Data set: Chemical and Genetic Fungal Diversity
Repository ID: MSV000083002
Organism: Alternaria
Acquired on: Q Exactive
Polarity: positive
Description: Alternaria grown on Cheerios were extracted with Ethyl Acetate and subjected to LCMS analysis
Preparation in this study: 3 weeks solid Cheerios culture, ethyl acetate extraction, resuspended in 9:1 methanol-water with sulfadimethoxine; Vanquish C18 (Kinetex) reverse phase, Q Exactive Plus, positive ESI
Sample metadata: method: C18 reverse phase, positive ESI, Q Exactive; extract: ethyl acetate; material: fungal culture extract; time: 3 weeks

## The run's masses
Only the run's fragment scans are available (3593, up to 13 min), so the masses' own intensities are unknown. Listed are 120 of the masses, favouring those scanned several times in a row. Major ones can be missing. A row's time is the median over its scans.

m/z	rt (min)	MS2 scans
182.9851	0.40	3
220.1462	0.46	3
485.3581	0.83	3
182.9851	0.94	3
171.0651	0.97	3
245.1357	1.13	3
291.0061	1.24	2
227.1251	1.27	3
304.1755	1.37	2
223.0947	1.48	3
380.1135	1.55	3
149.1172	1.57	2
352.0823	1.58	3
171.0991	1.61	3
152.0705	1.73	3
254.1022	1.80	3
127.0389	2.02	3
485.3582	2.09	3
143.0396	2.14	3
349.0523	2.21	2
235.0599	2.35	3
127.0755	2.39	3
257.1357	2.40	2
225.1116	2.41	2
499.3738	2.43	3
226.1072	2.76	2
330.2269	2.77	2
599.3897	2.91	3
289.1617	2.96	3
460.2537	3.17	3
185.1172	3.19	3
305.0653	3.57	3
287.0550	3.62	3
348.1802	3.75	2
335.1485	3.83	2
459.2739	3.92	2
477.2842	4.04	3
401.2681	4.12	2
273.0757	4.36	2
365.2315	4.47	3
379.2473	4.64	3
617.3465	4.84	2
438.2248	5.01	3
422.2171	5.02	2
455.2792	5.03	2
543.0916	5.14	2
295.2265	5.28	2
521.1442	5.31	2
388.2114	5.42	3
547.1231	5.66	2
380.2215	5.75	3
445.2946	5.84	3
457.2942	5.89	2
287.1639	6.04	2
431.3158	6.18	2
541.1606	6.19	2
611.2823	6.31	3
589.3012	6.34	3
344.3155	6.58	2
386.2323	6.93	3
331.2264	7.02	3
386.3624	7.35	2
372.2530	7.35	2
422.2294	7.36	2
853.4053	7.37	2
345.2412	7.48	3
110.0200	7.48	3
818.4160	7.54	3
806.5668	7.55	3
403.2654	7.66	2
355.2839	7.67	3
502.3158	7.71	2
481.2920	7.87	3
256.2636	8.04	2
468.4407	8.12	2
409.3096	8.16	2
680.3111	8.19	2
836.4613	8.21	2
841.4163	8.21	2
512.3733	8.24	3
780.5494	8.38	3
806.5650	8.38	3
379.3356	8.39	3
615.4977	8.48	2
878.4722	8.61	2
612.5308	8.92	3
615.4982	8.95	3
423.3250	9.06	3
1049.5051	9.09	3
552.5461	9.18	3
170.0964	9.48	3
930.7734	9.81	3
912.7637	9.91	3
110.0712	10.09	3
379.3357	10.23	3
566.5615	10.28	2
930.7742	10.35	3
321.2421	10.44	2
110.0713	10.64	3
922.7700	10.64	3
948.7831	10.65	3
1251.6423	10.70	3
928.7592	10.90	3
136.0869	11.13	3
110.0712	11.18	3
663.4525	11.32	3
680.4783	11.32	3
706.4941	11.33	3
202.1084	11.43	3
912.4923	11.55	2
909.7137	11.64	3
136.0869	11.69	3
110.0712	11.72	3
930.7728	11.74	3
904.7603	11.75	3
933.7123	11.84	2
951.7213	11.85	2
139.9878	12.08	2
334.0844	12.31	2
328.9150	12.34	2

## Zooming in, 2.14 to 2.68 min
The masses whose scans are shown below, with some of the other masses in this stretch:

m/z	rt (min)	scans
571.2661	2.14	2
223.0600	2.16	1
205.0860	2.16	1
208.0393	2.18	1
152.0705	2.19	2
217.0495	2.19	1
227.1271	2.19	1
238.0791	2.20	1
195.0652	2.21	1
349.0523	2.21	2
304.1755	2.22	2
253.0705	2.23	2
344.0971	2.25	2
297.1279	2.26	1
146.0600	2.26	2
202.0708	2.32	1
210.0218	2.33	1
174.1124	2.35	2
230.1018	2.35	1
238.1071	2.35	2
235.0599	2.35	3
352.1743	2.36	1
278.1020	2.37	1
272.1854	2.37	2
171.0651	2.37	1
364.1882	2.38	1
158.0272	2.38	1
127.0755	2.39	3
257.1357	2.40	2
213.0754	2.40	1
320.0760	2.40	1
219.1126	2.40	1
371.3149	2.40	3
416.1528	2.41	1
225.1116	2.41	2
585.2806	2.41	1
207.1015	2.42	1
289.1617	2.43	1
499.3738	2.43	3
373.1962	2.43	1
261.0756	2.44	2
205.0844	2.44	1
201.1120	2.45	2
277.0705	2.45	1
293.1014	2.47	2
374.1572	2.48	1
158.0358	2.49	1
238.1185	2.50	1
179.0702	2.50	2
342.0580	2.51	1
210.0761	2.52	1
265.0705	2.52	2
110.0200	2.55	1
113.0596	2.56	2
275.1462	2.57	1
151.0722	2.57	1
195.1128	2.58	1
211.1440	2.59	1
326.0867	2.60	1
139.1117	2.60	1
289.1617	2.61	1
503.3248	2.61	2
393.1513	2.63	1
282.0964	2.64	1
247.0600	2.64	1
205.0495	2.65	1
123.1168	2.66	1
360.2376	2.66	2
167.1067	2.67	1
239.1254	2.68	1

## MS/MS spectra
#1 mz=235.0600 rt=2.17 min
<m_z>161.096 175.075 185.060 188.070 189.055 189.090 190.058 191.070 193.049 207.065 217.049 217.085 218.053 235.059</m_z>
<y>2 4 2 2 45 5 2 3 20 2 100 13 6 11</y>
Ion formula C12H11O5+; adduct and structure open.
Fragment ions: 235.059 C12H11O5+ precursor; 217.049 C12H9O4+; 193.049 C10H9O4+; 189.055 C11H9O3+

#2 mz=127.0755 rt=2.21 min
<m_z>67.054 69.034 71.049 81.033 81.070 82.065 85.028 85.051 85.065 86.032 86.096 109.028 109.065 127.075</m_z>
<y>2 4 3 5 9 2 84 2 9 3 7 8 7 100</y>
Likely formula C7H10O2 ([M+H]+, ion C7H11O2+).
Fragment ions: 127.075 C7H11O2+ precursor; 109.065 C7H9O+; 85.065 C5H9O+; 85.028 C4H5O2+; 81.070 C6H9+; 81.033 C5H5O+; 69.034 C4H5O+
Possible structures for C7H10O2 [M+H]+ (probability): 2-oxohept-3-enal, CCCC=CC(=O)C=O (0.08); 5-propylfuran-3-one, CCCC1=CC(=O)CO1 (0.06); 2-propylbut-2-enedial, CCCC(C=O)=CC=O (0.04); 4-oxohept-2-enal, CCCC(=O)C=CC=O (0.04); something else (0.78)

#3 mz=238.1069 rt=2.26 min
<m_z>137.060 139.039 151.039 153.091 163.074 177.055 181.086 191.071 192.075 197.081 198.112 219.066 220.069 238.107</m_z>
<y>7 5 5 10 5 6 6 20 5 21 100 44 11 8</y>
Likely formula C12H15NO4 ([M+H]+, ion C12H16NO4+). Likely class: Carboxylic acids and derivatives.
Fragment ions: 238.107 C12H16NO4+ precursor; 197.081 C10H13O4+; 191.071 C11H11O3+; 181.086 C10H13O3+; 177.055 C10H9O3+; 153.091 C9H13O2+; 151.039 C8H7O3+; 139.039 C7H7O3+; 137.060 C8H9O2+

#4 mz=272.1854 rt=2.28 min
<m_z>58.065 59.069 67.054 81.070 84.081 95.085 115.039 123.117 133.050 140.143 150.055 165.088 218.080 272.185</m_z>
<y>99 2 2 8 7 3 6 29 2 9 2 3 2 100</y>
Likely formula C14H25NO4 ([M+H]+, ion C14H26NO4+).
Fragment ions: 272.185 C14H26NO4+ precursor; 140.143 C9H18N+; 123.117 C9H15+; 115.039 C5H7O3+; 84.081 C5H10N+; 81.070 C6H9+; 58.065 C3H8N+
Possible structures for C14H25NO4 [M+H]+ (probability): COC(=O)CCC(=O)OC1CC(C)(C)NC(C)(C)C1 (0.25); CC1(C)CC(OC(=O)CCCC(=O)O)CC(C)(C)N1 (0.23); CC(CC(=O)OC1CC(C)(C)NC(C)(C)C1)C(=O)O (0.04); something else (0.48)

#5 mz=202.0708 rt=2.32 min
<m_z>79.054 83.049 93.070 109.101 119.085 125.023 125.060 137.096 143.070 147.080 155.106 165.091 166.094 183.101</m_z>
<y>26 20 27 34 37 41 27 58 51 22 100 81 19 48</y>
Ion formula probably C8H12NO5+. Some main peaks are unassigned, so the spectrum may be mixed.

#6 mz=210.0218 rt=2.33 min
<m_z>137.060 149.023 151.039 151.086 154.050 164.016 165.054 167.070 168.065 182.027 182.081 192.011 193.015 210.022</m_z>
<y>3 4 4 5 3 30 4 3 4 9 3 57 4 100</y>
Likely formula C9H7NO3S ([M+H]+, ion C9H8NO3S+).
Fragment ions: 210.022 C9H8NO3S+ precursor; 192.011 C9H6NO2S+; 182.027 C8H8NO2S+; 164.016 C8H6NOS+; 151.039 C8H7O3+; 149.023 C8H5O3+

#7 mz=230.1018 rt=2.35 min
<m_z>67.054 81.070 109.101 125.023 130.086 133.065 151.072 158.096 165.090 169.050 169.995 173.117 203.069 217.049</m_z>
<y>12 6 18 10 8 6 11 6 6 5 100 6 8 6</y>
Ion formula C10H16NO5+; adduct and structure open. A better scan would help confirm this. Some main peaks are unassigned, so the spectrum may be mixed.

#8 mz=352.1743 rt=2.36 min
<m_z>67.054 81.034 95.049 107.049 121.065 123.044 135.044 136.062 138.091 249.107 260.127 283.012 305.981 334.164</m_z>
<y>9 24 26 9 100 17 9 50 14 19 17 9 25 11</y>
Likely formula C18H25NO6 ([M+H]+, ion C18H26NO6+).
Fragment ions: 334.164 C18H24NO5+; 138.091 C8H12NO+; 135.044 C8H7O2+; 123.044 C7H7O2+; 121.065 C8H9O+; 107.049 C7H7O+; 95.049 C6H7O+; 81.034 C5H5O+; 67.054 C5H7+
Possible structures for C18H25NO6 [M+H]+ (probability): CC(O)C(O)C(O)C(O)C=CC=CC(=O)NCCc1ccc(O)cc1 (in silico) (0.21); something else (0.79)

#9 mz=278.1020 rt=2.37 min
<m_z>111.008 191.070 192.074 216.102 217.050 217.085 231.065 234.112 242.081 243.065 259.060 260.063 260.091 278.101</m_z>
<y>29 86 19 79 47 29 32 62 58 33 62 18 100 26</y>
Ion formula C14H16NO5+; adduct and structure open.
Fragment ions: 278.101 C14H16NO5+ precursor; 260.091 C14H14NO4+; 243.065 C14H11O4+; 242.081 C14H12NO3+; 234.112 C13H16NO3+; 231.065 C13H11O4+; 217.085 C13H13O3+; 217.050 C12H9O4+; 216.102 C13H14NO2+; 191.070 C11H11O3+; 111.008 C5H3O3+

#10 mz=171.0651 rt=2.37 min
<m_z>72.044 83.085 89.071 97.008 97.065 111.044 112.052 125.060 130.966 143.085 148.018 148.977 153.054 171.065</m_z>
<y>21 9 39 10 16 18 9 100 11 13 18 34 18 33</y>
Likely formula C8H10O4 ([M+H]+, ion C8H11O4+).
Fragment ions: 171.065 C8H11O4+ precursor; 153.054 C8H9O3+; 125.060 C7H9O2+; 111.044 C6H7O2+; 97.065 C6H9O+; 83.085 C6H11+
Possible structures for C8H10O4 [M+H]+ (probability): Penicillic acid, C=C(C)C(=O)C(=CC(=O)O)OC (0.15); 5-hydroxy-4-methoxy-5-prop-1-en-2-ylfuran-2-one, C=C(C)C1(O)OC(=O)C=C1OC (0.06); something else (0.79)

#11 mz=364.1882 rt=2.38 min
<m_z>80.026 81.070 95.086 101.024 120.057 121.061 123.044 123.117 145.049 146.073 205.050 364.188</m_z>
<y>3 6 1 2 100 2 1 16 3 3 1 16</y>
Likely formula C17H30ClNO5 ([M+H]+, ion C17H31ClNO5+).
Fragment ions: 364.188 C17H31ClNO5+ precursor; 123.117 C9H15+; 120.057 C5H11ClN+; 81.070 C6H9+
Possible structures for C17H30ClNO5 [M+H]+ (probability): CC1(C)CC(OC(=O)CCC(=O)OCCO)CC(C)(C)N1CCCl (in silico) (0.18); something else (0.82)

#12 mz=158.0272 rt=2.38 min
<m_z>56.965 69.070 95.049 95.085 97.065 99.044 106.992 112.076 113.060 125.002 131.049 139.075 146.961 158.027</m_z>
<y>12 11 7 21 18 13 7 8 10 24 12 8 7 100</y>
Ion formula probably C6H8NO2S+. The call may need more than this one scan.

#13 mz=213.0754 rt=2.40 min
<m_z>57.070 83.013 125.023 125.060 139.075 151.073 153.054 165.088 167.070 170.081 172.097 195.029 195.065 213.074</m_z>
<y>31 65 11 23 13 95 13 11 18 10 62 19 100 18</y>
Likely formula C10H12O5 ([M+H]+, ion C10H13O5+). Likely class: Pyrans.
Fragment ions: 213.074 C10H13O5+ precursor; 195.065 C10H11O4+; 167.070 C9H11O3+; 153.054 C8H9O3+; 139.075 C8H11O2+; 125.060 C7H9O2+; 125.023 C6H5O3+; 83.013 C4H3O2+; 57.070 C4H9+

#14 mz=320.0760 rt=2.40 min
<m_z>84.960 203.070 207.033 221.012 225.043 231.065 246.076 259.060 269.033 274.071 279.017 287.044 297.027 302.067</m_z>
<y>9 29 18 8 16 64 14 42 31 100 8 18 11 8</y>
Likely formula C15H13NO7 ([M+H]+, ion C15H14NO7+).
Fragment ions: 302.067 C15H12NO6+; 274.071 C14H12NO5+; 259.060 C14H11O5+; 246.076 C13H12NO4+; 231.065 C13H11O4+; 203.070 C12H11O3+

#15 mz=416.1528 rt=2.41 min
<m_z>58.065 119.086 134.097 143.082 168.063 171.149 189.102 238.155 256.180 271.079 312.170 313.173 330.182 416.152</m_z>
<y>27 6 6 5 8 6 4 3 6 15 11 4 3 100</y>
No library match. No confident formula. Low-mass fragments fit 171.149 C9H19N2O+, 143.082 C6H11N2O2+, 134.097 C9H12N+, 119.086 C9H11+, 58.065 C3H8N+.

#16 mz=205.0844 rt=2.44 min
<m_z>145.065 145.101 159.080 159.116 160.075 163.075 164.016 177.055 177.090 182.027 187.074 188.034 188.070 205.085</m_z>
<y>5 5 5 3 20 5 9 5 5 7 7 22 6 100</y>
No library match. No confident formula. Losses from the precursor: H2O to 187.074, CO to 177.090, C2H2O to 163.075. Low-mass fragments fit 145.101 C11H13+.

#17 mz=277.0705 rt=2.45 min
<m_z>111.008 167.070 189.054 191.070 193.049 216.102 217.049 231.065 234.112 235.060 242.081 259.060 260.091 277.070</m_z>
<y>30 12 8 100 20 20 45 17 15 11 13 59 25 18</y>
Likely formula C14H12O6 ([M+H]+, ion C14H13O6+).
Fragment ions: 277.070 C14H13O6+ precursor; 259.060 C14H11O5+; 235.060 C12H11O5+; 231.065 C13H11O4+; 217.049 C12H9O4+; 193.049 C10H9O4+; 191.070 C11H11O3+; 189.054 C11H9O3+; 111.008 C5H3O3+

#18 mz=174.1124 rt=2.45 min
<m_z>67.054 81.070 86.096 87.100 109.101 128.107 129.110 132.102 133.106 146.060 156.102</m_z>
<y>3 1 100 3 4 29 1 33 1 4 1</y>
[M+H]+ of N-acetyl-l-leucine (C8H15NO3); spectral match. CC(=O)NC(CC(C)C)C(=O)O Isomers are not excluded. Class: Organic acids and derivatives > Carboxylic acids and derivatives.
Fragment ions: 156.102 C8H14NO2+; 132.102 C6H14NO2+; 128.107 C7H14NO+; 86.096 C5H12N+

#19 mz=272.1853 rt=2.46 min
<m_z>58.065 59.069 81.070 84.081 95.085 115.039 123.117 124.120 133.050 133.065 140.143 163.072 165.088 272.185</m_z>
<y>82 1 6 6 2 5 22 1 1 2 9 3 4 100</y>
Likely formula C14H25NO4 ([M+H]+, ion C14H26NO4+). Likely class: Fatty Acyls.
Fragment ions: 272.185 C14H26NO4+ precursor; 140.143 C9H18N+; 123.117 C9H15+; 115.039 C5H7O3+; 84.081 C5H10N+; 81.070 C6H9+; 58.065 C3H8N+
Possible structures for C14H25NO4 [M+H]+ (probability): COC(=O)CCC(=O)OC1CC(C)(C)NC(C)(C)C1 (0.25); CC1(C)CC(OC(=O)CCCC(=O)O)CC(C)(C)N1 (0.23); CC(CC(=O)OC1CC(C)(C)NC(C)(C)C1)C(=O)O (0.04); something else (0.48)

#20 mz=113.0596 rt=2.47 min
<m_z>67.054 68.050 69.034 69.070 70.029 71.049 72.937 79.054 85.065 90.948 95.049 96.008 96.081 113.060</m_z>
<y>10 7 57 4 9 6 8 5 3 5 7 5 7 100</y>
Ion formula C6H9O2+; adduct and structure open.
Fragment ions: 113.060 C6H9O2+ precursor; 95.049 C6H7O+; 85.065 C5H9O+; 71.049 C4H7O+; 69.070 C5H9+; 69.034 C4H5O+; 67.054 C5H7+
Possible structures for C6H10O3 [M+H-H2O]+ (probability): (Hydroxyethyl)methacrylate, C=C(C)C(=O)OCCO (0.14); something else (0.86)

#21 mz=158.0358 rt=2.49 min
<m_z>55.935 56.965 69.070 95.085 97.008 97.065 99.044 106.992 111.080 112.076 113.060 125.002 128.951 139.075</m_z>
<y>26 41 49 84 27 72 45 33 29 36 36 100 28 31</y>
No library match. No confident formula. Low-mass fragments fit 97.065 C6H9O+, 69.070 C5H9+.

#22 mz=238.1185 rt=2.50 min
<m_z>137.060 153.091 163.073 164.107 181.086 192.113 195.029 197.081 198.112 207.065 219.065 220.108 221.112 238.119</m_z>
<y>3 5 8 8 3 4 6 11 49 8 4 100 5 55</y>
Ion formula probably C11H16N3O3+.
Fragment ions: 238.119 C11H16N3O3+ precursor; 220.108 C11H14N3O2+; 198.112 C10H16NO3+; 164.107 C10H14NO+; 153.091 C9H13O2+

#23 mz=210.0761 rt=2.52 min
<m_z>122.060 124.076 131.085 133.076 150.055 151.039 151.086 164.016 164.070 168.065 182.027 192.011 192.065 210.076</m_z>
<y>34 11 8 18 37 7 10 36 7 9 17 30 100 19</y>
Likely formula C10H11NO4 ([M+H]+, ion C10H12NO4+).
Fragment ions: 210.076 C10H12NO4+ precursor; 192.065 C10H10NO3+; 168.065 C8H10NO3+; 164.070 C9H10NO2+; 151.039 C8H7O3+; 150.055 C8H8NO2+; 124.076 C7H10NO+; 122.060 C7H8NO+

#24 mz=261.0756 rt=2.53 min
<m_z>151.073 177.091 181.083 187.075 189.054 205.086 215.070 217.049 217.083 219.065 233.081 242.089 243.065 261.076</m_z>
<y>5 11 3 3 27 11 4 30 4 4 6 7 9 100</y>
Ion formula C14H13O5+; adduct and structure open.
Fragment ions: 261.076 C14H13O5+ precursor; 243.065 C14H11O4+; 233.081 C13H13O4+; 219.065 C12H11O4+; 217.049 C12H9O4+; 215.070 C13H11O3+; 205.086 C12H13O3+; 189.054 C11H9O3+; 187.075 C12H11O2+; 177.091 C11H13O2+

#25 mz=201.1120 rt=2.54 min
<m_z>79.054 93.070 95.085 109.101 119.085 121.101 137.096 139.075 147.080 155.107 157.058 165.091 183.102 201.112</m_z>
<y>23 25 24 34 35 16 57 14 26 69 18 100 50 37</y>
Ion formula C10H17O4+; adduct and structure open.
Fragment ions: 201.112 C10H17O4+ precursor; 183.102 C10H15O3+; 165.091 C10H13O2+; 155.107 C9H15O2+; 147.080 C10H11O+; 139.075 C8H11O2+; 137.096 C9H13O+; 121.101 C9H13+; 119.085 C9H11+; 109.101 C8H13+; 95.085 C7H11+; 93.070 C7H9+; 79.054 C6H7+

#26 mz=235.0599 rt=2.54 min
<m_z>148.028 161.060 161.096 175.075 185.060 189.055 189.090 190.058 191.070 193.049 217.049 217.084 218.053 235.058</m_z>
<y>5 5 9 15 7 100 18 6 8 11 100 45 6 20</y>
Likely formula C12H10O5 ([M+H]+, ion C12H11O5+).
Fragment ions: 235.058 C12H11O5+ precursor; 217.049 C12H9O4+; 193.049 C10H9O4+; 191.070 C11H11O3+; 189.055 C11H9O3+; 161.060 C10H9O2+
Possible structures for C12H10O5 [M+H]+ (probability): Cc1cc(=O)c2c(CC(=O)O)cc(O)cc2o1 (0.12); Anhydrobrazilic Acid, COc1ccc2c(=O)c(CC(=O)O)coc2c1 (0.08); 6-acetyl-5,7-dihydroxy-2-methylchromen-4-one, CC(=O)c1c(O)cc2oc(C)cc(=O)c2c1O (0.04); something else (0.76)

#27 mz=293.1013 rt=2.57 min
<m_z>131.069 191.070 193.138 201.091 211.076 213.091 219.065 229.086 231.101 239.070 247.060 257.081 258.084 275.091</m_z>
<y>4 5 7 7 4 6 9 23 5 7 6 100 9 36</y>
[M+H]+ of C15H16O6. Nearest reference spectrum Altenuene, COc1cc(O)c2c(c1)C1=CC(O)C(O)CC1(C)OC2=O; the fit is partial, so an isomer is as likely. Class: Organoheterocyclic compounds / Benzopyrans.
Fragment ions: 275.091 C15H15O5+; 257.081 C15H13O4+; 239.070 C15H11O3+; 231.101 C14H15O3+; 229.086 C14H13O3+; 213.091 C14H13O2+; 211.076 C14H11O2+; 201.091 C13H13O2+

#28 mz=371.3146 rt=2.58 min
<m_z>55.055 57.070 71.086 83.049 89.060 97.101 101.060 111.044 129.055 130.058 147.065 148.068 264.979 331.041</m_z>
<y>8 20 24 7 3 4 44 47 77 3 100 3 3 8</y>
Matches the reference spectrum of Di(2-ethylhexyl) adipate. Formula C22H42O4, ion [M+H]+, structure CCCCC(CC)COC(=O)CCCCC(=O)OCC(CC)CCCC. (Lipids and lipid-like molecules > Fatty Acyls).
Fragment ions: 147.065 C6H11O4+; 129.055 C6H9O3+; 111.044 C6H7O2+; 101.060 C5H9O2+; 71.086 C5H11+; 57.070 C4H9+; 55.055 C4H7+

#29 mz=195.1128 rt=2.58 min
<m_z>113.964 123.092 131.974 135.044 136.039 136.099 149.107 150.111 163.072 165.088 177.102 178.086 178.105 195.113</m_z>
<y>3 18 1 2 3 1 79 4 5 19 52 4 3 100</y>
Ion formula C10H15N2O2+; adduct and structure open.
Fragment ions: 195.113 C10H15N2O2+ precursor; 178.086 C10H12NO2+; 177.102 C10H13N2O+; 149.107 C9H13N2+; 136.039 C7H6NO2+; 123.092 C7H11N2+
Possible structures for C10H14N2O2 [M+H]+ (probability): 3-ethyl-4-(1H-imidazol-5-ylmethyl)oxolan-2-one, CCC1C(=O)OCC1Cc1cnc[nH]1 (0.11); Laccarin, CC(O)=C1C(O)=NC2C1=NCCC2C (0.07); 3-(4,5,6,7-tetrahydro-1H-benzimidazol-2-yl)propanoic acid, O=C(O)CCc1nc2c([nH]1)CCCC2 (0.04); something else (0.78)

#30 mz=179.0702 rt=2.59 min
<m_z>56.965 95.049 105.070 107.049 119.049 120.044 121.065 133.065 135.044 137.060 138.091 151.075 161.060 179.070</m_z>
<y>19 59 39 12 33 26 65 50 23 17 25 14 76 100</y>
Likely formula C10H10O3 ([M+H]+, ion C10H11O3+).
Fragment ions: 179.070 C10H11O3+ precursor; 161.060 C10H9O2+; 151.075 C9H11O2+; 137.060 C8H9O2+; 135.044 C8H7O2+; 133.065 C9H9O+; 121.065 C8H9O+; 119.049 C8H7O+; 107.049 C7H7O+; 105.070 C8H9+; 95.049 C6H7O+

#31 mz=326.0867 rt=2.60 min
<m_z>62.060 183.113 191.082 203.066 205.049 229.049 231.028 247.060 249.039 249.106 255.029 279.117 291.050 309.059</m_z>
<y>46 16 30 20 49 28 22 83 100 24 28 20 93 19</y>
Ion formula C14H16NO8+; adduct and structure open.
Fragment ions: 309.059 C14H13O8+; 291.050 C14H11O7+; 249.039 C12H9O6+; 247.060 C13H11O5+; 231.028 C12H7O5+; 229.049 C13H9O4+; 205.049 C11H9O4+

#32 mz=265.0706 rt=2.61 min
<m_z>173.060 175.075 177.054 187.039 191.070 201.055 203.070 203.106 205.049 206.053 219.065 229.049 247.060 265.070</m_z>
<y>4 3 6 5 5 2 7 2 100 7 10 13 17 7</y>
Ion formula C13H13O6+; adduct and structure open.
Fragment ions: 265.070 C13H13O6+ precursor; 247.060 C13H11O5+; 229.049 C13H9O4+; 219.065 C12H11O4+; 205.049 C11H9O4+; 203.070 C12H11O3+; 191.070 C11H11O3+; 187.039 C11H7O3+; 177.054 C10H9O3+; 173.060 C11H9O2+

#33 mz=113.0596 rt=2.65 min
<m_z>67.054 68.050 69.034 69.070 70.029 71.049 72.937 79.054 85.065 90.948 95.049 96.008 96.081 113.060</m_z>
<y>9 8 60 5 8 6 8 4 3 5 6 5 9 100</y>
Ion formula C6H9O2+; adduct and structure open.
Fragment ions: 113.060 C6H9O2+ precursor; 95.049 C6H7O+; 85.065 C5H9O+; 71.049 C4H7O+; 69.070 C5H9+; 69.034 C4H5O+; 67.054 C5H7+
Possible structures for C6H10O3 [M+H-H2O]+ (probability): (Hydroxyethyl)methacrylate, C=C(C)C(=O)OCCO (0.14); something else (0.86)

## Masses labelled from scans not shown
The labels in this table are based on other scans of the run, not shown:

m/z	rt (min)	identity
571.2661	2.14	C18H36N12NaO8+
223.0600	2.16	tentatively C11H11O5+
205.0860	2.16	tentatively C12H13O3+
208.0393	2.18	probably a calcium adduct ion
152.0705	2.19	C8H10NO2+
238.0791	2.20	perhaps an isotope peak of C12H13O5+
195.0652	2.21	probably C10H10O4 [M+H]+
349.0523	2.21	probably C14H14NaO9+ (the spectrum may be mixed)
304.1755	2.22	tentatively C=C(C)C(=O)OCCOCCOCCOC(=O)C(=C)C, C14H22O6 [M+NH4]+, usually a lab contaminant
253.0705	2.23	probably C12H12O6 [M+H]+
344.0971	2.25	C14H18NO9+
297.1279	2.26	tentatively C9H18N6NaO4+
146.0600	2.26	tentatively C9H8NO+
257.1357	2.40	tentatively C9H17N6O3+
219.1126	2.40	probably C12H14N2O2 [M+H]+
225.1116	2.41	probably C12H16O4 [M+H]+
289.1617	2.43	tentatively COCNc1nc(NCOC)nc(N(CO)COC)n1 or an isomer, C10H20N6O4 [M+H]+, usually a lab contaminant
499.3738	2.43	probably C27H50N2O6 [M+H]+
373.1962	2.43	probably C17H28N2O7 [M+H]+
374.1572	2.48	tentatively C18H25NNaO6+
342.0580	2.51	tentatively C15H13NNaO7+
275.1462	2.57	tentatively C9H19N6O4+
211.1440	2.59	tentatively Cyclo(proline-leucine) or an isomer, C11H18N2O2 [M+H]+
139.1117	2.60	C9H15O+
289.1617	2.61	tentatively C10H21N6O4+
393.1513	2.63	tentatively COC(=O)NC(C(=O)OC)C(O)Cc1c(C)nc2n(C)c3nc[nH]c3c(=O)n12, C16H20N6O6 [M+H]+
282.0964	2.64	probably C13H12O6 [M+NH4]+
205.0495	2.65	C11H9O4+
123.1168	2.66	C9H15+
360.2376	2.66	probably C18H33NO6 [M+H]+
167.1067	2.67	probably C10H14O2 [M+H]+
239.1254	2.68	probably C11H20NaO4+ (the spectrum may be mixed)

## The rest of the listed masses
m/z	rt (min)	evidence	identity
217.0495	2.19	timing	probably [M+H-2H2O]+ of the molecule that gives 253.0705 (C12H12O6)
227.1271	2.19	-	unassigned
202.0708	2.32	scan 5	tentatively C8H12NO5+ (the spectrum may be mixed)
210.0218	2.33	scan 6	probably C9H7NO3S [M+H]+
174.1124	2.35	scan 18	putatively N-acetyl-l-leucine or an isomer, C8H15NO3 [M+H]+
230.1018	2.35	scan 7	probably C10H16NO5+ (the spectrum may be mixed)
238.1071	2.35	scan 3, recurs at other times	probably C12H15NO4 [M+H]+ (perhaps background, or a peak's tail)
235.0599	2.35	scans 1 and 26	probably C12H10O5 [M+H]+
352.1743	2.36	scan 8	probably C18H25NO6 [M+H]+
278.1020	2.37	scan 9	C14H16NO5+
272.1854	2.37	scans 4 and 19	probably C14H25NO4 [M+H]+
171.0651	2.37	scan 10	probably C8H10O4 [M+H]+
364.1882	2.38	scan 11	probably C17H30ClNO5 [M+H]+
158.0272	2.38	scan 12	tentatively C6H8NO2S+
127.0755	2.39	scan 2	probably C7H10O2 [M+H]+
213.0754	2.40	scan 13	probably C10H12O5 [M+H]+
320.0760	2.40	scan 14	probably C15H13NO7 [M+H]+
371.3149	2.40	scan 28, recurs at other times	putatively Di(2-ethylhexyl) adipate, C22H42O4 [M+H]+, usually a lab contaminant (perhaps background, or a peak's tail)
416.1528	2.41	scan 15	unassigned
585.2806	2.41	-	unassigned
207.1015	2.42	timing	probably [M+H-H2O]+ of the molecule that gives 225.1116 (C12H16O4)
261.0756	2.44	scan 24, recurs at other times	C14H13O5+ (perhaps background, or a peak's tail)
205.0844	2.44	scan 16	unassigned
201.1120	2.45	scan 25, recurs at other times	C10H17O4+ (perhaps background, or a peak's tail)
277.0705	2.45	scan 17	probably C14H12O6 [M+H]+
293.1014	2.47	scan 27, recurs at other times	tentatively Altenuene or an isomer, C15H16O6 [M+H]+ (perhaps background, or a peak's tail)
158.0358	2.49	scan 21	unassigned
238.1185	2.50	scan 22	tentatively C11H16N3O3+
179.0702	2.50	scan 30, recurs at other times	probably C10H10O3 [M+H]+ (perhaps background, or a peak's tail)
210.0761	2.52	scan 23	probably C10H11NO4 [M+H]+
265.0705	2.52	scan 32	C13H13O6+
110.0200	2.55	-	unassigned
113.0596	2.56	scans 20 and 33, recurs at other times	C6H9O2+ (perhaps background, or a peak's tail)
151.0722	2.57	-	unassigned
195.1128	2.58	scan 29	C10H15N2O2+
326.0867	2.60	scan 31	C14H16NO8+
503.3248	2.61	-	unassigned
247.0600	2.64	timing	probably [M+H-H2O]+ of the molecule that gives 282.0964 (C13H12O6)

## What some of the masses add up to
- At 2.23 min, 2 masses probably come from one molecule, C12H12O6: 253.0705 [M+H]+ and 217.0495 [M+H-2H2O]+.
- At 2.41 min, 2 masses probably come from one molecule, C12H16O4: 225.1116 [M+H]+ and 207.1015 [M+H-H2O]+.
- At 2.64 min, 2 masses probably come from one molecule, C13H12O6: 282.0964 [M+NH4]+ and 247.0600 [M+H-H2O]+.